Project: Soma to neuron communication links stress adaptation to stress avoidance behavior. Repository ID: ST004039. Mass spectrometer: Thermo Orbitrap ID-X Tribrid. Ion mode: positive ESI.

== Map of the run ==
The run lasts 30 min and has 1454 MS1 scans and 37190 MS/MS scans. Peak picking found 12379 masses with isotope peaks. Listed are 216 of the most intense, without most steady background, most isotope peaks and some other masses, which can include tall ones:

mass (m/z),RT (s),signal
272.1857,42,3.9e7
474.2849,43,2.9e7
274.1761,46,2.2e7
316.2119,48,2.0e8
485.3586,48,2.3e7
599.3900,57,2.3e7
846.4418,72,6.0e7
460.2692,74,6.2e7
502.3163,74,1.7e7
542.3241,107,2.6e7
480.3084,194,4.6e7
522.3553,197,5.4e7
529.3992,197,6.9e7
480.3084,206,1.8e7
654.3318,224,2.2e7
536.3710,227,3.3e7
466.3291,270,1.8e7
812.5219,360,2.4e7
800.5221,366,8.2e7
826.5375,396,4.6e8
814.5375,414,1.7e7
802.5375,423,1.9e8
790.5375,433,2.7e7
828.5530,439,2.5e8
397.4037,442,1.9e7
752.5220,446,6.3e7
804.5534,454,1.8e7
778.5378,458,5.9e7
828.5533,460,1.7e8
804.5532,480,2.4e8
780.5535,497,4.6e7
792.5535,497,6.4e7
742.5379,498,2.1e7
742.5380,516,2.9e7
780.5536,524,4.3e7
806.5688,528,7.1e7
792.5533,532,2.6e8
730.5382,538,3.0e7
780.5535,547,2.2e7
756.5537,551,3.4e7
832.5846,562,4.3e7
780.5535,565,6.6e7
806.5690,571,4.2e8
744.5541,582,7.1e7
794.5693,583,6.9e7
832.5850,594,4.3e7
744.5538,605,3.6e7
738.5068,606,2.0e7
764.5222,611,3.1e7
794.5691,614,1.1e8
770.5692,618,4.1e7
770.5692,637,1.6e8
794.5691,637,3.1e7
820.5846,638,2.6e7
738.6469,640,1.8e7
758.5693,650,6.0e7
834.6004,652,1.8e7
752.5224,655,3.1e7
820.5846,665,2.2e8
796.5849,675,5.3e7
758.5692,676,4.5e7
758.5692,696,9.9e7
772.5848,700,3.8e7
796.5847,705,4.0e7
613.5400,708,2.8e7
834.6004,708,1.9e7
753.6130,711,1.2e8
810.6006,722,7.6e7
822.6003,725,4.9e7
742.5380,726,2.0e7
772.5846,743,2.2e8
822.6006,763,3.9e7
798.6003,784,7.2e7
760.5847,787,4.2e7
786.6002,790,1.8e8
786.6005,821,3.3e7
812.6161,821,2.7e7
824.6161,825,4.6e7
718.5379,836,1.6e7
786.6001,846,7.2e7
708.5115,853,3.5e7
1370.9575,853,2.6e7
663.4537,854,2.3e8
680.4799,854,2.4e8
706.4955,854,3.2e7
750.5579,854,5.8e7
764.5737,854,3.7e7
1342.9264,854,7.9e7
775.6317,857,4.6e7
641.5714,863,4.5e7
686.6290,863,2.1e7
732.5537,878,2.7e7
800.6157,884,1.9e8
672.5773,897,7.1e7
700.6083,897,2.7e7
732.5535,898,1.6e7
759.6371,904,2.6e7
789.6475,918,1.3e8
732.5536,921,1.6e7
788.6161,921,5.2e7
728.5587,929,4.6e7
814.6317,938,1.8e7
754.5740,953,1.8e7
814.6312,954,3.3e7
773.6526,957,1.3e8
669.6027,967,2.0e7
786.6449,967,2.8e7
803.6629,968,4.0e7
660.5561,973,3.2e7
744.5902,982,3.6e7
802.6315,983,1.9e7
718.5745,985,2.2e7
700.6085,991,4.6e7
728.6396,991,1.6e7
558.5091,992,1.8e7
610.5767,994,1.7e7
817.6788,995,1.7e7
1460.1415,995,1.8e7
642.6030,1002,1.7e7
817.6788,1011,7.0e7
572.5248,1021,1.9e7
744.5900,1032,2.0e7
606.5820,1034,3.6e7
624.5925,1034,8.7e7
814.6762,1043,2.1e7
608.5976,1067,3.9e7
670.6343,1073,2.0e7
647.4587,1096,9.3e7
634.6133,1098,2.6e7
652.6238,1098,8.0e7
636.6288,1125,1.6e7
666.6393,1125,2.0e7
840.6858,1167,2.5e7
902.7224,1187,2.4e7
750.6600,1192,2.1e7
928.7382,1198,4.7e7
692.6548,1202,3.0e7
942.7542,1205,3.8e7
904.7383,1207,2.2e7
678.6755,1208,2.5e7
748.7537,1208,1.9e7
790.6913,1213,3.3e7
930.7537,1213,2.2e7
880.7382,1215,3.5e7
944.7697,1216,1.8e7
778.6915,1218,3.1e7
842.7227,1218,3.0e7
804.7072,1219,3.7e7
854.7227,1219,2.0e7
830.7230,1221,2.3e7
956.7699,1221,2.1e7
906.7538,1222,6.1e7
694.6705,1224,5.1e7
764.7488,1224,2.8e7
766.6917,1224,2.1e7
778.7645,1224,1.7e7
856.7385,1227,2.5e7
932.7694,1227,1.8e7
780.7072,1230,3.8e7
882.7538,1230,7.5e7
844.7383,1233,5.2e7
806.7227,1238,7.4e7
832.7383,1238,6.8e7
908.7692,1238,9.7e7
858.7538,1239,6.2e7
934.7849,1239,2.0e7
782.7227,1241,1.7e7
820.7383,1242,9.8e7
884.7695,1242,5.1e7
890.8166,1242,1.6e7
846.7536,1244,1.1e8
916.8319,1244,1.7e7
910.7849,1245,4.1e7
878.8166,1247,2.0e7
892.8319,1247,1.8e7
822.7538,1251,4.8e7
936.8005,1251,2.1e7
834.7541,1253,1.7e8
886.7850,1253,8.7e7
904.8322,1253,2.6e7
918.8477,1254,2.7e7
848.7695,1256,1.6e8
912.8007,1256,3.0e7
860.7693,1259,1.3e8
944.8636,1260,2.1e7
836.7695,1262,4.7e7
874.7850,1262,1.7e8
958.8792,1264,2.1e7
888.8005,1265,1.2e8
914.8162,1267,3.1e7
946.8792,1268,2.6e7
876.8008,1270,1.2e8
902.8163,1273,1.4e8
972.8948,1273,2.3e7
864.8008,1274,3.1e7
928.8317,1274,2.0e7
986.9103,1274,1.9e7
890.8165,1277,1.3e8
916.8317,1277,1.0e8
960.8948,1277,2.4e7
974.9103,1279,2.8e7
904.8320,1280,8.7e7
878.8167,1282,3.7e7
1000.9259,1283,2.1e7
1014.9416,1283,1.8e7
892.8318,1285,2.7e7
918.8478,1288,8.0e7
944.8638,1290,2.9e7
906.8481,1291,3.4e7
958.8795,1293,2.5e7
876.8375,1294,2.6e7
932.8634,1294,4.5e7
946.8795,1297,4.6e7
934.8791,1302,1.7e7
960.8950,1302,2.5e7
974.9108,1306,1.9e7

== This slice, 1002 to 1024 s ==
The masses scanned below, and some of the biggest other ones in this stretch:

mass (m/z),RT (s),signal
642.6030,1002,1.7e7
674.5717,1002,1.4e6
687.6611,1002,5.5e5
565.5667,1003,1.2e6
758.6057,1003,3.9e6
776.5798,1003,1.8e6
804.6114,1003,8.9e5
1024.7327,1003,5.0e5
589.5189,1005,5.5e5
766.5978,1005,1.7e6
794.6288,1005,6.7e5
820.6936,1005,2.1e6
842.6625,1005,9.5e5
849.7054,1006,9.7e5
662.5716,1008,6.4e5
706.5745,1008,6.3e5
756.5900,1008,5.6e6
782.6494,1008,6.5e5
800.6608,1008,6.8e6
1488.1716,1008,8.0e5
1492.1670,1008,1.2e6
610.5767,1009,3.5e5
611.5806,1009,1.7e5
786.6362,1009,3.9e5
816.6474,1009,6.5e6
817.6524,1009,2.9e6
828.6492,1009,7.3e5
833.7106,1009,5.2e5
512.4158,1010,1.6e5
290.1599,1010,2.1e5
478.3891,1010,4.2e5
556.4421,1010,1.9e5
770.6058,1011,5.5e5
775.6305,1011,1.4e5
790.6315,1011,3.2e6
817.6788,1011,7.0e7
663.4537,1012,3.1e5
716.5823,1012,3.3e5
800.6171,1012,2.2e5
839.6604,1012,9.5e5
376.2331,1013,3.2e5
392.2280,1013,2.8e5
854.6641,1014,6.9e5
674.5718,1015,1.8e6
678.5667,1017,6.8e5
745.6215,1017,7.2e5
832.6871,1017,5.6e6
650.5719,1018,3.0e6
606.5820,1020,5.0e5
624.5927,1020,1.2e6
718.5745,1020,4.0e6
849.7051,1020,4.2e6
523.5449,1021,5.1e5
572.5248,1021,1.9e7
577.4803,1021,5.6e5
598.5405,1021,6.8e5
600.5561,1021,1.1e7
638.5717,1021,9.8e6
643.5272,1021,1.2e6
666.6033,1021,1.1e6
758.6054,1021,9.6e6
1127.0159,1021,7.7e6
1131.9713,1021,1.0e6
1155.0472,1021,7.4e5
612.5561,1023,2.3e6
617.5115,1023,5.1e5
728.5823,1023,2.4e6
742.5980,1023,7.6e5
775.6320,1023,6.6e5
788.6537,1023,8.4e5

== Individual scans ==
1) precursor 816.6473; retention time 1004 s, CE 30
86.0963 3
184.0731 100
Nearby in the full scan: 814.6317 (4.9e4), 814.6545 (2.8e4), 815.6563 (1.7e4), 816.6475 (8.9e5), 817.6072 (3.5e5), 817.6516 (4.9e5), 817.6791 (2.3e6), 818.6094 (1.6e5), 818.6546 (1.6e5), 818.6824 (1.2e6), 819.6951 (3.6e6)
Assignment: C46H91NO8P+; most likely C46H90NO8P as [M+H]+. No structure assigned.
Peak assignments:
- 184.0731 C5H15NO4P+

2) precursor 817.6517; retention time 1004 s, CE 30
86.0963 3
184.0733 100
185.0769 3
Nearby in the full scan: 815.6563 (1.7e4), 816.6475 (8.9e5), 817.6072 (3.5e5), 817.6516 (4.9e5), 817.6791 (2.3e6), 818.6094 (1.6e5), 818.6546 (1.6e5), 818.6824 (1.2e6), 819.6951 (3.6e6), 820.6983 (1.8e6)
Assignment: Lipid PC 38:1 (C46H90NO8P, [M+H]+); chains and positions are not fixed. The selected precursor is its M+1 isotope peak. The spectrum may be mixed.

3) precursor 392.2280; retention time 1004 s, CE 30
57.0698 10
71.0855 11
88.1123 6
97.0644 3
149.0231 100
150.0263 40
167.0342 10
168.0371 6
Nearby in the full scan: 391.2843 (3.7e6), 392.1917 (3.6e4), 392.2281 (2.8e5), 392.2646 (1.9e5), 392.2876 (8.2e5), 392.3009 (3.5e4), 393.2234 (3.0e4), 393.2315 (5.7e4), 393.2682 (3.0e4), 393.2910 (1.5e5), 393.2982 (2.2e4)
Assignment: Tentative composition C18H34NO8+. The call may need more than this one scan. The spectrum may be mixed.
Peak assignments:
- 167.0342 C8H7O4+
- 149.0231 C8H5O3+
- 71.0855 C5H11+
- 57.0698 C4H9+

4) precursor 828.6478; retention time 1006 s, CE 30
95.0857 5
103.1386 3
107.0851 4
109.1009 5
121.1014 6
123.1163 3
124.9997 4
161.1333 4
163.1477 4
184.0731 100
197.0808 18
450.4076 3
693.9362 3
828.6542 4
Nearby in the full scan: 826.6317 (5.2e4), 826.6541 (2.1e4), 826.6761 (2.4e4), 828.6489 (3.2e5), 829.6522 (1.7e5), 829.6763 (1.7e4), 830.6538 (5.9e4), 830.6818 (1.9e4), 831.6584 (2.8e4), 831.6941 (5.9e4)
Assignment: The ion is C47H91NO8P+. A better scan would help confirm this.
Peak assignments:
- 828.6542 C47H91NO8P+ precursor
- 197.0808 C10H13O4+
- 184.0731 C5H15NO4P+
- 121.1014 C9H13+
- 109.1009 C8H13+
- 107.0851 C8H11+
- 95.0857 C7H11+

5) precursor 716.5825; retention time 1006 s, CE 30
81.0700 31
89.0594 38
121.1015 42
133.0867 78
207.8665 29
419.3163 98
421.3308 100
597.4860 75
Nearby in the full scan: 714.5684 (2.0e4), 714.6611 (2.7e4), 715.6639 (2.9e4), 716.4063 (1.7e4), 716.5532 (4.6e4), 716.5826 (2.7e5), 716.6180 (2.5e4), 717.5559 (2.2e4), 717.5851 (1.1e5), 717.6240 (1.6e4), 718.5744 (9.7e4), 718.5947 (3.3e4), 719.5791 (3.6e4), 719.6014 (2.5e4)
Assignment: Tentative composition C44H78NO6+.
Peak assignments:
- 597.4860 C39H65O4+
- 421.3308 C26H45O4+
- 121.1015 C9H13+
- 81.0700 C6H9+

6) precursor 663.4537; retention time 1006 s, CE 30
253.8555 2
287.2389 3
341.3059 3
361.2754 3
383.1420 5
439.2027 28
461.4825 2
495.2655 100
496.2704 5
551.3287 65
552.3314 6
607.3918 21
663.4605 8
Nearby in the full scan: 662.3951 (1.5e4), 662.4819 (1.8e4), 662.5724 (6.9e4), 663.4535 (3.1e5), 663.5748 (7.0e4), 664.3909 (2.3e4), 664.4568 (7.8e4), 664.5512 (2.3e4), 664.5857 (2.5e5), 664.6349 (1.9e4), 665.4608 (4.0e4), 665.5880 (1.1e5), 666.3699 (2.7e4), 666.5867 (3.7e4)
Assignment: Tris(2,4-di-tert-butylphenyl)phosphate, C42H63O4P, [M+H]+, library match (level 2). SMILES CC(C)(C)c1ccc(OP(=O)(Oc2ccc(C(C)(C)C)cc2C(C)(C)C)Oc2ccc(C(C)(C)C)cc2C(C)(C)C)c(C(C)(C)C)c1 No standard was run, so an isomer is possible.
Peak assignments:
- 551.3287 C34H48O4P+
- 495.2655 C30H40O4P+
- 439.2027 C26H32O4P+

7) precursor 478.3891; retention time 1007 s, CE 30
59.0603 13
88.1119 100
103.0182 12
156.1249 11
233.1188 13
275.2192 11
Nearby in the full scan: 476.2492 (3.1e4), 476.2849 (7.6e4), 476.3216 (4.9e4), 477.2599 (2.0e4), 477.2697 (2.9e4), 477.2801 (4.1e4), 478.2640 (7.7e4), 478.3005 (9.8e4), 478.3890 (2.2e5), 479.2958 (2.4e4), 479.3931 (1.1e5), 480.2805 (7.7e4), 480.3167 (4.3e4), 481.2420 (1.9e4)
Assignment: Tentative composition C29H52NO4+. A better scan would help confirm this.
Peak assignments:
- 88.1119 C5H14N+

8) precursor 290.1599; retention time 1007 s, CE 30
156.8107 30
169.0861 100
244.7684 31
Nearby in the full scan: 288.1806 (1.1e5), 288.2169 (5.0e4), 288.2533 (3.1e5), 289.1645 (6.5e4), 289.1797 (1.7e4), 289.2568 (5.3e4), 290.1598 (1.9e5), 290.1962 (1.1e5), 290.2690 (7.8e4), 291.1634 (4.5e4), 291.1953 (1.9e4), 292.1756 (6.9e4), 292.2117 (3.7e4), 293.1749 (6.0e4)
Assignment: Tentative composition C13H24NO6+. The spectrum may be mixed.
Peak assignments:
- 169.0861 C9H13O3+

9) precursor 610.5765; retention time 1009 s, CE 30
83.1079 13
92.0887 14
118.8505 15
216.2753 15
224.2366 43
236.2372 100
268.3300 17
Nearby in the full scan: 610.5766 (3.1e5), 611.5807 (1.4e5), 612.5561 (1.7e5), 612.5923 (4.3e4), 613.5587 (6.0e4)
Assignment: A weak lead: Cer 38:1;O3, C38H75NO4, [M+H]+.
Peak assignments:
- 236.2372 C16H30N+
- 224.2366 C15H30N+

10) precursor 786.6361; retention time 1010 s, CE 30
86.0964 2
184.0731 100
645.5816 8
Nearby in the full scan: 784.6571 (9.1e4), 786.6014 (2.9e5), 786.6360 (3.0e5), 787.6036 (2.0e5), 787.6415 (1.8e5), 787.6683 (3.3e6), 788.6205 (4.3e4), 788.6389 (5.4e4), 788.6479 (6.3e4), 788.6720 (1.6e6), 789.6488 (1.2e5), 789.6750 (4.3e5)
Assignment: C45H89NO7P+; most likely C45H88NO7P as [M+H]+. No structure assigned.
Peak assignments:
- 645.5816 C42H77O4+
- 184.0731 C5H15NO4P+

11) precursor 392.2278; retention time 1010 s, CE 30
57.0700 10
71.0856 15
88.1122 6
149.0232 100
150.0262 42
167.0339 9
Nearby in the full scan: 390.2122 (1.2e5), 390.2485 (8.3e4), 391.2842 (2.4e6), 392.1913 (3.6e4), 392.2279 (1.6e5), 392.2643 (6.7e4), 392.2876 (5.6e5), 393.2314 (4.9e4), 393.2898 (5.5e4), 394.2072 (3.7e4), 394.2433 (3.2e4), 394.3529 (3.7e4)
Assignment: Tentative composition C18H34NO8+. The call may need more than this one scan. The spectrum may be mixed.
Peak assignments:
- 167.0339 C8H7O4+
- 149.0232 C8H5O3+
- 71.0856 C5H11+
- 57.0700 C4H9+

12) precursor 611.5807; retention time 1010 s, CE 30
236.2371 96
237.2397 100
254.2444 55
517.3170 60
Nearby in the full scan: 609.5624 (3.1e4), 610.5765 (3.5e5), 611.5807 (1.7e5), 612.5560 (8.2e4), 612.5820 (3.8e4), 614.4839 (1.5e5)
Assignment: The ion is C38H76NO4+. The selected precursor is its M+1 isotope peak.

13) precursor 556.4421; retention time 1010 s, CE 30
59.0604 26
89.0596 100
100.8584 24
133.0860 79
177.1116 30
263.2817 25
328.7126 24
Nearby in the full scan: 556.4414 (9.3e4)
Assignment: [M+NH4]+ of C28H58O9; a weak lead is Octaethylene glycol monododecyl ether, CCCCCCCCCCCCOCCOCCOCCOCCOCCOCCOCCOCCO or something close to it.
Peak assignments:
- 177.1116 C8H17O4+
- 133.0860 C6H13O3+
- 89.0596 C4H9O2+
Structure candidates for C28H58O9 [M+NH4]+, most likely first:
- Octaethylene glycol monododecyl ether, CCCCCCCCCCCCOCCOCCOCCOCCOCCOCCOCCOCCO (0.43)
- other (0.57)

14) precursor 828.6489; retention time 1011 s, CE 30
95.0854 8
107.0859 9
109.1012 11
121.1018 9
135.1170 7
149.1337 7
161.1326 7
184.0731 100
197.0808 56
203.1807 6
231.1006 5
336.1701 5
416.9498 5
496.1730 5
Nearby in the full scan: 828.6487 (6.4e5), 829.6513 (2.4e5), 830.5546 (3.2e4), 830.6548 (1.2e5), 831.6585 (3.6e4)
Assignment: Tentative composition C47H91NO8P+. A better scan would help confirm this.
Peak assignments:
- 231.1006 C14H15O3+
- 197.0808 C10H13O4+
- 184.0731 C5H15NO4P+
- 161.1326 C12H17+
- 135.1170 C10H15+
- 121.1018 C9H13+
- 109.1012 C8H13+
- 107.0859 C8H11+
- 95.0854 C7H11+

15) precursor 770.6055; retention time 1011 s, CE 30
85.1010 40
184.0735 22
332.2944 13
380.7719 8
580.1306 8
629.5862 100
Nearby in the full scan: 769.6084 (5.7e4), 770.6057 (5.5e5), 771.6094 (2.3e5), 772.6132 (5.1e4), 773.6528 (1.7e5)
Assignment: The ion is C44H85NO7P+.
Peak assignments:
- 629.5862 C42H77O3+
- 332.2944 C22H38NO+
- 184.0735 C5H15NO4P+
- 85.1010 C6H13+

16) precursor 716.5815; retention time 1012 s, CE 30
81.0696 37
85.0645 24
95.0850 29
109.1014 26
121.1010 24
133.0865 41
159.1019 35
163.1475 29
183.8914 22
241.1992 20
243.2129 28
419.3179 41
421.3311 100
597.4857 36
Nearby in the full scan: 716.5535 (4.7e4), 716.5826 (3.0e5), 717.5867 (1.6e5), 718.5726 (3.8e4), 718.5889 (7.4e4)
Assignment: Tentative composition C44H78NO6+.
Peak assignments:
- 597.4857 C39H65O4+
- 421.3311 C26H45O4+
- 163.1475 C12H19+
- 159.1019 C8H15O3+
- 121.1010 C9H13+
- 109.1014 C8H13+
- 95.0850 C7H11+
- 85.0645 C5H9O+
- 81.0696 C6H9+

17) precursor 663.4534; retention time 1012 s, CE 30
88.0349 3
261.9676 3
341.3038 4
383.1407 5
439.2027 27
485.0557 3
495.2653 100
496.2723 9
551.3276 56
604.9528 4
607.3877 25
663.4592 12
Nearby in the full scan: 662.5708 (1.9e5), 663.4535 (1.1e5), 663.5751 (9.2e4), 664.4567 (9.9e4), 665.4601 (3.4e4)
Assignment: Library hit: Tris(2,4-di-tert-butylphenyl)phosphate; C42H63O4P; [M+H]+; CC(C)(C)c1ccc(OP(=O)(Oc2ccc(C(C)(C)C)cc2C(C)(C)C)Oc2ccc(C(C)(C)C)cc2C(C)(C)C)c(C(C)(C)C)c1.
Peak assignments:
- 663.4592 C42H64O4P+ precursor
- 551.3276 C34H48O4P+
- 495.2653 C30H40O4P+
- 439.2027 C26H32O4P+
- 383.1407 C22H24O4P+

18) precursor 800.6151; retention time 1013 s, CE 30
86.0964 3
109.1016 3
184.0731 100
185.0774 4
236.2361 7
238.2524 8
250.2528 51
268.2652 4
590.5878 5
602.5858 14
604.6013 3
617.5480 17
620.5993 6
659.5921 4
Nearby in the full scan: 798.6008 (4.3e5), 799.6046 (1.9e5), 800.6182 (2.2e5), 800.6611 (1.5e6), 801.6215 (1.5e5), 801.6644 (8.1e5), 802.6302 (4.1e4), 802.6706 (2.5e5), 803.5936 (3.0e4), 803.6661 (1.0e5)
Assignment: Tentative composition C45H87NO8P+. The spectrum may be mixed.
Peak assignments:
- 617.5480 C40H73O4+
- 602.5858 C40H76NO2+
- 590.5878 C39H76NO2+
- 250.2528 C17H32N+
- 238.2524 C16H32N+
- 236.2361 C16H30N+
- 184.0731 C5H15NO4P+

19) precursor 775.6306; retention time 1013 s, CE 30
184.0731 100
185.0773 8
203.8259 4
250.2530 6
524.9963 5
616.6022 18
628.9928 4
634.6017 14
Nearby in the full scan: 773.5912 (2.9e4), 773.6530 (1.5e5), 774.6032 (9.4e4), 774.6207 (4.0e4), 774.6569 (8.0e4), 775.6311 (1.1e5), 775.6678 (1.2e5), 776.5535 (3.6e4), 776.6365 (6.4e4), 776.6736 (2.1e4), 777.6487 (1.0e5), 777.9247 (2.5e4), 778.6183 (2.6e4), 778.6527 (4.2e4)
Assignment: C43H88N2O7P+; most likely C43H87N2O7P as [M+H]+. No structure assigned. Likely class: Organic phosphoric acids and derivatives.
Peak assignments:
- 616.6022 C41H78NO2+
- 250.2530 C17H32N+
- 184.0731 C5H15NO4P+

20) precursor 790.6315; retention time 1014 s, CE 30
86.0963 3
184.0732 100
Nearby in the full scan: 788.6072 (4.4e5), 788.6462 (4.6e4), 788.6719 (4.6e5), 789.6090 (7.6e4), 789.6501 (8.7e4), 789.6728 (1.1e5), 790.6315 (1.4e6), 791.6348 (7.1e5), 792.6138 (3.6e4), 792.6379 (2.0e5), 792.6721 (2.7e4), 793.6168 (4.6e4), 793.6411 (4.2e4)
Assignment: The ion is C44H89NO8P+.
Peak assignments:
- 184.0732 C5H15NO4P+

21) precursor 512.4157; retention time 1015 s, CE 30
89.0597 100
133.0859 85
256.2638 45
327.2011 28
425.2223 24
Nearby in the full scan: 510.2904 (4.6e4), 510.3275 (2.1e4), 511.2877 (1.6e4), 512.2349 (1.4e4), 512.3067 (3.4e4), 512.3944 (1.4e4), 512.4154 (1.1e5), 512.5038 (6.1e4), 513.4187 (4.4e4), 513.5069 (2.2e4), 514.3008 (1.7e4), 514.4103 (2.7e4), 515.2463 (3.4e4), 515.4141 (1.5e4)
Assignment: The ion is C26H58NO8+.
Peak assignments:
- 327.2011 C14H31O8+
- 256.2638 C16H34NO+
- 133.0859 C6H13O3+
- 89.0597 C4H9O2+

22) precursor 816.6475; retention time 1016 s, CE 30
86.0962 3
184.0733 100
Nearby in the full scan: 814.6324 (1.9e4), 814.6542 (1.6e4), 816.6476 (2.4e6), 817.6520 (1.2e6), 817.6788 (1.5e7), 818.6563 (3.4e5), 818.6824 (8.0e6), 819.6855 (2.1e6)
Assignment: C46H91NO8P+; most likely C46H90NO8P as [M+H]+. No structure assigned.
Peak assignments:
- 184.0733 C5H15NO4P+

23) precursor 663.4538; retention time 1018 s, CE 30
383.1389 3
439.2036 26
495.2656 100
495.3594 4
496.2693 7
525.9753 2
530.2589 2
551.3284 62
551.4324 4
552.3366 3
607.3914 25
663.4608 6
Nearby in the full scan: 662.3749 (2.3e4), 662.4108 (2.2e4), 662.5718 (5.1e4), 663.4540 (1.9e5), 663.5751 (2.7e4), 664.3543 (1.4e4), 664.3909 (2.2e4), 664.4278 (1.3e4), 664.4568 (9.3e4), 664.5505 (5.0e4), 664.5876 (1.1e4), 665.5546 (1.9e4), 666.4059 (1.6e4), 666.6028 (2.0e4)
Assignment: Tris(2,4-di-tert-butylphenyl)phosphate, C42H63O4P, [M+H]+, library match (level 2). SMILES CC(C)(C)c1ccc(OP(=O)(Oc2ccc(C(C)(C)C)cc2C(C)(C)C)Oc2ccc(C(C)(C)C)cc2C(C)(C)C)c(C(C)(C)C)c1.
Peak assignments:
- 607.3914 C38H56O4P+
- 551.3284 C34H48O4P+
- 495.2656 C30H40O4P+
- 439.2036 C26H32O4P+
- 383.1389 C22H24O4P+

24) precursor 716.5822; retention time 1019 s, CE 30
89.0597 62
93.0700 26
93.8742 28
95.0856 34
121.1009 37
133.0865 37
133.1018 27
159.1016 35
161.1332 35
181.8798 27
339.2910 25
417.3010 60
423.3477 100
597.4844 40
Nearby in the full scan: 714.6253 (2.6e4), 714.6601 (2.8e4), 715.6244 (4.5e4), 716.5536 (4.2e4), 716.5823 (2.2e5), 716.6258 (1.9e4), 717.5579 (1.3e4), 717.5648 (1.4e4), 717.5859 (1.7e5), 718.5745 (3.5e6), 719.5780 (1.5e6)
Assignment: The ion is C44H78NO6+.
Peak assignments:
- 423.3477 C29H45NO+•
- 339.2910 C24H37N+•
- 161.1332 C12H17+
- 159.1016 C8H15O3+
- 133.1018 C10H13+
- 121.1009 C9H13+
- 95.0856 C7H11+
- 93.0700 C7H9+

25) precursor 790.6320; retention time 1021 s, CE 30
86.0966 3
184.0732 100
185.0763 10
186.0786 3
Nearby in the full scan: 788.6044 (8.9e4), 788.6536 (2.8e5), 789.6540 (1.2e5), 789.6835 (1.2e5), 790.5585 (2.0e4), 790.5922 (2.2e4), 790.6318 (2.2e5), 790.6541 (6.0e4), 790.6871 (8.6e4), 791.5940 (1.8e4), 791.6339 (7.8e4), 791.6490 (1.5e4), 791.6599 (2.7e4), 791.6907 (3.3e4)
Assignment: phosphatidylcholine; PC 36:0; C44H88NO8P; [M+H]+. Sum composition; the individual chains are not resolved.
Peak assignments:
- 184.0732 C5H15NO4P+

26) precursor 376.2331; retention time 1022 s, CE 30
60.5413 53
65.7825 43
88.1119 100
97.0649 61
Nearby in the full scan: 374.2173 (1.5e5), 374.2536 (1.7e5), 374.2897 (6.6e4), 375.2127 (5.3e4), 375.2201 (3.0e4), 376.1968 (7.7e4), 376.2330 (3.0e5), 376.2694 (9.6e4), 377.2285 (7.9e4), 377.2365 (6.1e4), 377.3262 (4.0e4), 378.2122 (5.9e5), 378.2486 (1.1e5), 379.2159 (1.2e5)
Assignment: Tentative composition C18H34NO7+. A better scan would help confirm this.
Peak assignments:
- 97.0649 C6H9O+
- 88.1119 C5H14N+

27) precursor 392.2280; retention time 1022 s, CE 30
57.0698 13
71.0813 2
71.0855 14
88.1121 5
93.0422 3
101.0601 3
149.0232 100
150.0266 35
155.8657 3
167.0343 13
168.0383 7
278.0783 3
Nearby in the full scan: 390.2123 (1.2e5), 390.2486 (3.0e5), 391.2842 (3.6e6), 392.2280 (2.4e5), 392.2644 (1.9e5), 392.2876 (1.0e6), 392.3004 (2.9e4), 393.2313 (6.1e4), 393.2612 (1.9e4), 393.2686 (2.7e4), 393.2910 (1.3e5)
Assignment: Tentative composition C18H34NO8+. Another ion of the same compound would help confirm this. The spectrum may be mixed.
Peak assignments:
- 167.0343 C8H7O4+
- 149.0232 C8H5O3+
- 88.1121 C5H14N+
- 71.0855 C5H11+
- 57.0698 C4H9+

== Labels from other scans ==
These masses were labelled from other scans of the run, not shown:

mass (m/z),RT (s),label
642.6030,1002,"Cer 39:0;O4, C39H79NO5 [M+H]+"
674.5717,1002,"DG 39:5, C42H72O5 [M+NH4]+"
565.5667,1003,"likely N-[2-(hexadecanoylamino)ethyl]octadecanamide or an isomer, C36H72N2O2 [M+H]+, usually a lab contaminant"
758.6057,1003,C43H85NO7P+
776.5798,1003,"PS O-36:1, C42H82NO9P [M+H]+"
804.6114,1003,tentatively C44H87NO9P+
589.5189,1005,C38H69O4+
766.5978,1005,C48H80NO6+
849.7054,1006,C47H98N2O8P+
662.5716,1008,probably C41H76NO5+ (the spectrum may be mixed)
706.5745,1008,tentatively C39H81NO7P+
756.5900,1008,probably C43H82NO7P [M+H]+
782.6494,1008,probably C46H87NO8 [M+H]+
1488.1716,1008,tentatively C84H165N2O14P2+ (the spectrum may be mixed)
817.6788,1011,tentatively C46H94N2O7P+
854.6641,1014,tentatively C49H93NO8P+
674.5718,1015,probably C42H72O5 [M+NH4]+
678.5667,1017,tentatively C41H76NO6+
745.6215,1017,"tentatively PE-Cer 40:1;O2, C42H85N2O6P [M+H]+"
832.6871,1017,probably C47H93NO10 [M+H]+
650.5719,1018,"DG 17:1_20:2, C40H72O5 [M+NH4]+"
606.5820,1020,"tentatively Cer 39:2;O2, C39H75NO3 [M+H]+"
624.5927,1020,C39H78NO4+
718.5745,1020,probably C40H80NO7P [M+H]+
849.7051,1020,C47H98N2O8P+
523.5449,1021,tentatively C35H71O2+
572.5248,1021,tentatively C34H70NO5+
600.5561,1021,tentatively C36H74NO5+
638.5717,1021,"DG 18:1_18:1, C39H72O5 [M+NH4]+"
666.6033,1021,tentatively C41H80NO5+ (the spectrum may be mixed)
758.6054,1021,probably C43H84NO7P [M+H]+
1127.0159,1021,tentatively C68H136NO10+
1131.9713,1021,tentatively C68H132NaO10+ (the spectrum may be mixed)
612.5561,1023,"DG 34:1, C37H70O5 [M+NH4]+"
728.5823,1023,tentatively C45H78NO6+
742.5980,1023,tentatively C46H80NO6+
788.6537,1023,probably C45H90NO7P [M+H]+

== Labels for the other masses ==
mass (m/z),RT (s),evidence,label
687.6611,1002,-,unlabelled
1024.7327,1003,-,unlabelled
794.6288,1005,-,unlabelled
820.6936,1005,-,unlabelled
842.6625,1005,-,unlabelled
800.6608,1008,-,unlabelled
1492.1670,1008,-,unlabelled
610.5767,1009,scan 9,"tentatively Cer 38:1;O3, C38H75NO4 [M+H]+"
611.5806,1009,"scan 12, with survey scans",probably an isotope peak of 610.5767
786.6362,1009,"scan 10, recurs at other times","probably C45H88NO7P [M+H]+ (perhaps background, or a peak's tail)"
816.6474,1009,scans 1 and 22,probably C46H90NO8P [M+H]+
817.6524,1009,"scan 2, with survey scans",probably an isotope peak of 816.6474
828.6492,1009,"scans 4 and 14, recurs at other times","probably C47H91NO8P+ (perhaps background, or a peak's tail)"
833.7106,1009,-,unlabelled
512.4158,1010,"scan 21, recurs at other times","C26H58NO8+ (perhaps background, or a peak's tail)"
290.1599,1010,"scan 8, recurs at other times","tentatively C13H24NO6+ (the spectrum may be mixed) (perhaps background, or a peak's tail)"
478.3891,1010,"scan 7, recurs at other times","tentatively C29H52NO4+ (perhaps background, or a peak's tail)"
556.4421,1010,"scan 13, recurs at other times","tentatively Octaethylene glycol monododecyl ether or an isomer, C28H58O9 [M+NH4]+, usually a lab contaminant (perhaps background, or a peak's tail)"
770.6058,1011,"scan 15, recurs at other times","C44H85NO7P+ (perhaps background, or a peak's tail)"
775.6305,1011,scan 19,probably C43H87N2O7P [M+H]+
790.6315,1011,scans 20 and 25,"PC 36:0, C44H88NO8P [M+H]+"
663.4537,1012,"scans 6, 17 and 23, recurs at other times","putatively Tris(2,4-di-tert-butylphenyl)phosphate, C42H63O4P [M+H]+, usually a lab contaminant (perhaps background, or a peak's tail)"
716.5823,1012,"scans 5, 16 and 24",tentatively C44H78NO6+
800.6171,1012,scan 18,tentatively C45H87NO8P+ (the spectrum may be mixed)
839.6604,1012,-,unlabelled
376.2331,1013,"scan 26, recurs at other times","tentatively C18H34NO7+ (perhaps background, or a peak's tail)"
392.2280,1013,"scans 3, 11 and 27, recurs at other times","tentatively C18H34NO8+ (the spectrum may be mixed) (perhaps background, or a peak's tail)"
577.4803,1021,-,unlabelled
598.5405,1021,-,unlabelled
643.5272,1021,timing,probably [M+Na]+ of the molecule that gives 638.5717 (DG 18:1_18:1)
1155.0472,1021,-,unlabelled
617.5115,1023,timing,probably [M+Na]+ of the molecule that gives 612.5561 (DG 34:1)
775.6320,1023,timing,probably [M+NH4]+ of the molecule that gives 758.6054 (C43H84NO7P)

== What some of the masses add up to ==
- At 1021 s, 2 masses probably come from one molecule, DG 18:1_18:1 (C39H72O5): 638.5717 [M+NH4]+ and 643.5272 [M+Na]+.
- At 1021 s, 2 masses probably come from one molecule, C43H84NO7P: 758.6054 [M+H]+ and 775.6320 [M+NH4]+.
- At 1023 s, 2 masses probably come from one molecule, DG 34:1 (C37H70O5): 612.5561 [M+NH4]+ and 617.5115 [M+Na]+.